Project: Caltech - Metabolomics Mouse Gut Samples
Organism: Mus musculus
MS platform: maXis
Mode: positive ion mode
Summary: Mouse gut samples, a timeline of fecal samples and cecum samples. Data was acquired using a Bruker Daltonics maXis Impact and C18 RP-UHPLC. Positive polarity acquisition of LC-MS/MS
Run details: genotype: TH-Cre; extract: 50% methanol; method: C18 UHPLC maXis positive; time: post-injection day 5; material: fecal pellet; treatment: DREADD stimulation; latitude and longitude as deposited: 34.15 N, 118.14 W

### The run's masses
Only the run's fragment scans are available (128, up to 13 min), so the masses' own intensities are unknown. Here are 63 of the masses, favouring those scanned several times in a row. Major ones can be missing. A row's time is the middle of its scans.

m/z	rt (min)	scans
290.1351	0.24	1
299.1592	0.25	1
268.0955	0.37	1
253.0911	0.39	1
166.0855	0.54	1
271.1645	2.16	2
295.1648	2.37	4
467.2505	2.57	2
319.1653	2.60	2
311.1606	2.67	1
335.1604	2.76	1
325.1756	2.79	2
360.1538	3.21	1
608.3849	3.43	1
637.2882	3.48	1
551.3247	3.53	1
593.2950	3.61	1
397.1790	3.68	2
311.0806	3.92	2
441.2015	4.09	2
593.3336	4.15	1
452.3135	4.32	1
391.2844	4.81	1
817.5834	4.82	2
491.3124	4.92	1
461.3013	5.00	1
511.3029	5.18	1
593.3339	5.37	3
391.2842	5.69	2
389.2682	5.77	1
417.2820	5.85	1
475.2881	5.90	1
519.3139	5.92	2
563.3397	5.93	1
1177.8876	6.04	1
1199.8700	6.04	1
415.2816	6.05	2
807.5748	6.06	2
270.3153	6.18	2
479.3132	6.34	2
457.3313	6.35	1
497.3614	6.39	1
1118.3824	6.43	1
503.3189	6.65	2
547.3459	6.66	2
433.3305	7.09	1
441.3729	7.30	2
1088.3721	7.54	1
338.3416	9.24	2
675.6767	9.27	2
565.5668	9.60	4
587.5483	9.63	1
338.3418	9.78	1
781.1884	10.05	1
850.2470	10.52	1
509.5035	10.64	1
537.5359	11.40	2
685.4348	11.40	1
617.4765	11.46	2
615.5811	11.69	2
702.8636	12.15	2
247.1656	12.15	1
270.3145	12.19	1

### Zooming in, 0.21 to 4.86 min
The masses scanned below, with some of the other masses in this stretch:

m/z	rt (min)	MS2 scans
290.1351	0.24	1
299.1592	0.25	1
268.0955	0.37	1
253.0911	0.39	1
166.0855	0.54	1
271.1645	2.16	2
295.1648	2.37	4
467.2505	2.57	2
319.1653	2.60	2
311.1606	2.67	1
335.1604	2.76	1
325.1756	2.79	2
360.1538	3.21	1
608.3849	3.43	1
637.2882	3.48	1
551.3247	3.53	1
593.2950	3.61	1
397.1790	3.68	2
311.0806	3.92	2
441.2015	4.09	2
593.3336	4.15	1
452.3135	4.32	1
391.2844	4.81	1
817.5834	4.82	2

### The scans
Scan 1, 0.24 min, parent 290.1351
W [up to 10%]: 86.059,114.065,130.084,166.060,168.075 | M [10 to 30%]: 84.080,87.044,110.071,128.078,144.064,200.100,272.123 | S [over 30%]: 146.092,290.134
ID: Tentative composition C11H20N3O6+.
Fragment ions:
  84.080 C5H10N+
  86.059 C4H8NO+
  87.044 C4H7O2+
  110.071 C5H8N3+
  114.065 C4H8N3O+
  144.064 C6H10NO3+
  146.092 C5H12N3O2+
  272.123 C11H18N3O5+ loss of H2O
  290.134 C11H20N3O6+ precursor

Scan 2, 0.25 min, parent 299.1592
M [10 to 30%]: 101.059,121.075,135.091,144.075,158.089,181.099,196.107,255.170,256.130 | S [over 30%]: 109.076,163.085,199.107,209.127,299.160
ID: Fragments with one fitting formula: 135.091 C8H11N2+, 121.075 C7H9N2+, 109.076 C6H9N2+, 101.059 C5H9O2+. Formula: undetermined. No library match.

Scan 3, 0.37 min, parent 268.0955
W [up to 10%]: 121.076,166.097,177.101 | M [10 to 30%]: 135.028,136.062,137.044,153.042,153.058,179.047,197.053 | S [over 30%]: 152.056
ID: Fragments with one fitting formula: 121.076 C7H9N2+. Ranked ion formulas (unconfirmed): C10H15N5O2P+ 0.13. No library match.

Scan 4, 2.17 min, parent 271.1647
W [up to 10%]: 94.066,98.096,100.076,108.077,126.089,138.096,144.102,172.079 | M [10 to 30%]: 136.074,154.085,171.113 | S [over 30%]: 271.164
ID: Tentative composition C13H23N2O4+. A better scan would help confirm this.

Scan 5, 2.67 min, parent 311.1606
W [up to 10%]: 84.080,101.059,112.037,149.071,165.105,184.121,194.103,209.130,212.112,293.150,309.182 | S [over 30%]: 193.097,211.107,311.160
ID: Fragments with one fitting formula: 101.059 C5H9O2+, 84.080 C5H10N+. Formula: undetermined. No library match.

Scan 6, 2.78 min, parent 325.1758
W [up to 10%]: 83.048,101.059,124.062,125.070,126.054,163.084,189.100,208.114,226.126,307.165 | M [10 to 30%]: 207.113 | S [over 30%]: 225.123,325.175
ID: Likely formula C16H24N2O5 ([M+H]+, ion C16H25N2O5+). A better scan would help confirm this.
Fragment ions:
  83.048 C5H7O+
  101.059 C5H9O2+
  125.070 C6H9N2O+
  126.054 C6H8NO2+
  189.100 C11H13N2O+
  225.123 C11H17N2O3+
  325.175 C16H25N2O5+ precursor
Structure candidates for C16H24N2O5 [M+H]+, most likely first:
  0.09 Z-DAP(BOC)-OL, CC(C)(C)OC(=O)NCC(CO)NC(=O)OCc1ccccc1
  0.06 CC(C)(C)OC(=O)NC(CO)CNC(=O)OCc1ccccc1
  0.85 not listed

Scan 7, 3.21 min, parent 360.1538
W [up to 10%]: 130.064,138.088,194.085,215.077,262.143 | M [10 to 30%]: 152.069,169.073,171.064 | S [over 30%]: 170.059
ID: Ranked ion formulas (unconfirmed): C14H28NNaO6P+ 0.10. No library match.

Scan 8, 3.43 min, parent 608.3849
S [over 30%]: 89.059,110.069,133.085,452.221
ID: [M+NH4]+ of C26H54O14, probably HO-PEG13-OH, OCCOCCOCCOCCOCCOCCOCCOCCOCCOCCOCCOCCOCCO. Class: Organooxygen compounds.
Fragment ions:
  89.059 C4H9O2+ from *CCOCCO
  133.085 C6H13O3+ from *CCOCCOCCO
Structure candidates for C26H54O14 [M+NH4]+, most likely first:
  0.89 HO-PEG13-OH, OCCOCCOCCOCCOCCOCCOCCOCCOCCOCCOCCOCCOCCO
  0.11 not listed

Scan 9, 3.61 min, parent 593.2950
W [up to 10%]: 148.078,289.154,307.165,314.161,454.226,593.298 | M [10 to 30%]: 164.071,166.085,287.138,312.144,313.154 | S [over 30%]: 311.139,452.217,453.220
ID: Likely formula C32H40N4O7 ([M+H]+, ion C32H41N4O7+).
Fragment ions:
  166.085 C9H12NO2+
  287.138 C16H19N2O3+
  289.154 C16H21N2O3+
  311.139 C21H17N3+•
  313.154 C18H21N2O3+
  452.217 C27H32O6+•
  593.298 C32H41N4O7+ precursor

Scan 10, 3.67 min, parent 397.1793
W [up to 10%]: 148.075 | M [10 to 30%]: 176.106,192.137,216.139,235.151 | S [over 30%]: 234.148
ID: Tentative composition C19H29N2O5S+.
Fragment ions:
  148.075 C9H10NO+
  176.106 C11H14NO+
  192.137 C12H18NO+
  234.148 C14H20NO2+

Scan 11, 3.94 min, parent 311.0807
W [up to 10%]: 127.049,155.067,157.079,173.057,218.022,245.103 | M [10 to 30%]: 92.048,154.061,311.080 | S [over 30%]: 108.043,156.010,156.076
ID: [M+H]+ of C12H14N4O4S, probably Sulfadimethoxine, COc1cc(NS(=O)(=O)c2ccc(N)cc2)nc(OC)n1.
Fragment ions:
  92.048 C6H6N+ from *c1ccc(N)cc1
  108.043 C6H6NO+
  127.049 C5H7N2O2+
  154.061 C6H8N3O2+ from *Nc1cc(OC)nc(OC)n1
  156.010 C6H6NO2S+ from *S(=O)(=O)c1ccc(N)cc1
  156.076 C6H10N3O2+ from *Nc1cc(OC)nc(OC)n1
  218.022 C6H8N3O4S+ from *S(=O)(=O)Nc1cc(OC)nc(OC)n1
  311.080 C12H15N4O4S+ precursor
Structure candidates for C12H14N4O4S [M+H]+, most likely first:
  0.79 Sulfadimethoxine, COc1cc(NS(=O)(=O)c2ccc(N)cc2)nc(OC)n1
  0.09 sulphamoprine, COc1cc(OC)nc(NS(=O)(=O)c2ccc(N)cc2)n1
  0.05 Sulfadoxine, COc1ncnc(NS(=O)(=O)c2ccc(N)cc2)c1OC
  0.07 not listed

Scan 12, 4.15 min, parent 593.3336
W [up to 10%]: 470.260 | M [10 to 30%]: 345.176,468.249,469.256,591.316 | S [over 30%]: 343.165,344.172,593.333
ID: Likely formula C33H44N4O6 ([M+H]+, ion C33H45N4O6+). Class: Tetrapyrroles and derivatives.
Fragment ions:
  343.165 C22H21N3O+•
  344.172 C19H24N2O4+•
  468.249 C31H34NO3+
  469.256 C28H37O6+
  593.333 C33H45N4O6+ precursor
Structure candidates for C33H44N4O6 [M+H]+, most likely first:
  0.16 CCC1=C(C)C(Cc2[nH]c(C=C3N=C(CC4NC(=O)C(C)C4CC)C(C)=C3CCC(=O)O)c(CCC(=O)O)c2C)NC1=O (in silico)
  0.84 not listed

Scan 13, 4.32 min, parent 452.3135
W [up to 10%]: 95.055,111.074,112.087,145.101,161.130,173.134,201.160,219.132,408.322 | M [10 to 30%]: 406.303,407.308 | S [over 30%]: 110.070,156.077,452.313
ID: Losses from the precursor: CO2 to 408.322. Fragments with one fitting formula: 110.070 C5H8N3+. Formula: undetermined. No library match.

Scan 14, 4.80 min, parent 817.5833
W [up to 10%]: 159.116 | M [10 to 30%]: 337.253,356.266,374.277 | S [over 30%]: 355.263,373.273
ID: Composition C48H81O10+; not identified further. A better scan would help confirm this.

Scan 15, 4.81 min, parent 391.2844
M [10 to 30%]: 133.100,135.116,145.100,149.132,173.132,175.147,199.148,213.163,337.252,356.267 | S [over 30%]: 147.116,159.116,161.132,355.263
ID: Likely formula C24H38O4 ([M+H]+, ion C24H39O4+).
Fragment ions:
  133.100 C10H13+
  135.116 C10H15+
  145.100 C11H13+
  147.116 C11H15+
  149.132 C11H17+
  159.116 C12H15+
  161.132 C12H17+
  173.132 C13H17+
  175.147 C13H19+
  199.148 C15H19+
  213.163 C16H21+
Structure candidates, most likely first:
  0.16 CC(CCC(=O)O)C1CCC2C3CC(=O)C4CC(O)CCC4(C)C3CCC12C as [M+H]+
  0.06 3beta,7beta-Dihydroxychol-5-en-24-oic Acid, CC(CCC(=O)O)C1CCC2C3C(O)C=C4CC(O)CCC4(C)C3CCC12C as [M+H]+
  0.04 Muricholic acid, CC(CCC(=O)O)C1CCC2C3C(O)C(O)C4CC(O)CCC4(C)C3CCC12C as [M+H-H2O]+
  0.04 12alpha-hydroxy-3-oxo-5beta-cholan-24-oate, CC(CCC(=O)O)C1CCC2C3CCC4CC(=O)CCC4(C)C3CC(O)C12C as [M+H]+
  0.70 not listed

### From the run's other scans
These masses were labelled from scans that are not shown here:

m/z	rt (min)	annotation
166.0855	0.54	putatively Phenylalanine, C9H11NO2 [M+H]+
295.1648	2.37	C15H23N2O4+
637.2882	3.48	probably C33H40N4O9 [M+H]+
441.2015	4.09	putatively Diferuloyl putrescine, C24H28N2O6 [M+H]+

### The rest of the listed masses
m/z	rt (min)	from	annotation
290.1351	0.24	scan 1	tentatively C11H20N3O6+
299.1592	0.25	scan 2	unassigned
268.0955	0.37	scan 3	unassigned
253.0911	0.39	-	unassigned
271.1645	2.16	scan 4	tentatively C13H23N2O4+
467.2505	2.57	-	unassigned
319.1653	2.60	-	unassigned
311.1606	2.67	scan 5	unassigned
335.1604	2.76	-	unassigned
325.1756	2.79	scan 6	probably C16H24N2O5 [M+H]+
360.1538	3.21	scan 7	unassigned
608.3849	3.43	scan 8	likely HO-PEG13-OH, C26H54O14 [M+NH4]+, usually a lab contaminant
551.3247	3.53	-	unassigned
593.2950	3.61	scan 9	probably C32H40N4O7 [M+H]+
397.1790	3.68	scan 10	tentatively C19H29N2O5S+
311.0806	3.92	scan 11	likely Sulfadimethoxine, C12H14N4O4S [M+H]+, often an added standard
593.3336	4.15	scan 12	probably C33H44N4O6 [M+H]+
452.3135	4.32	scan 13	unassigned
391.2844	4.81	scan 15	probably C24H38O4 [M+H]+
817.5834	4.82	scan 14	probably C48H81O10+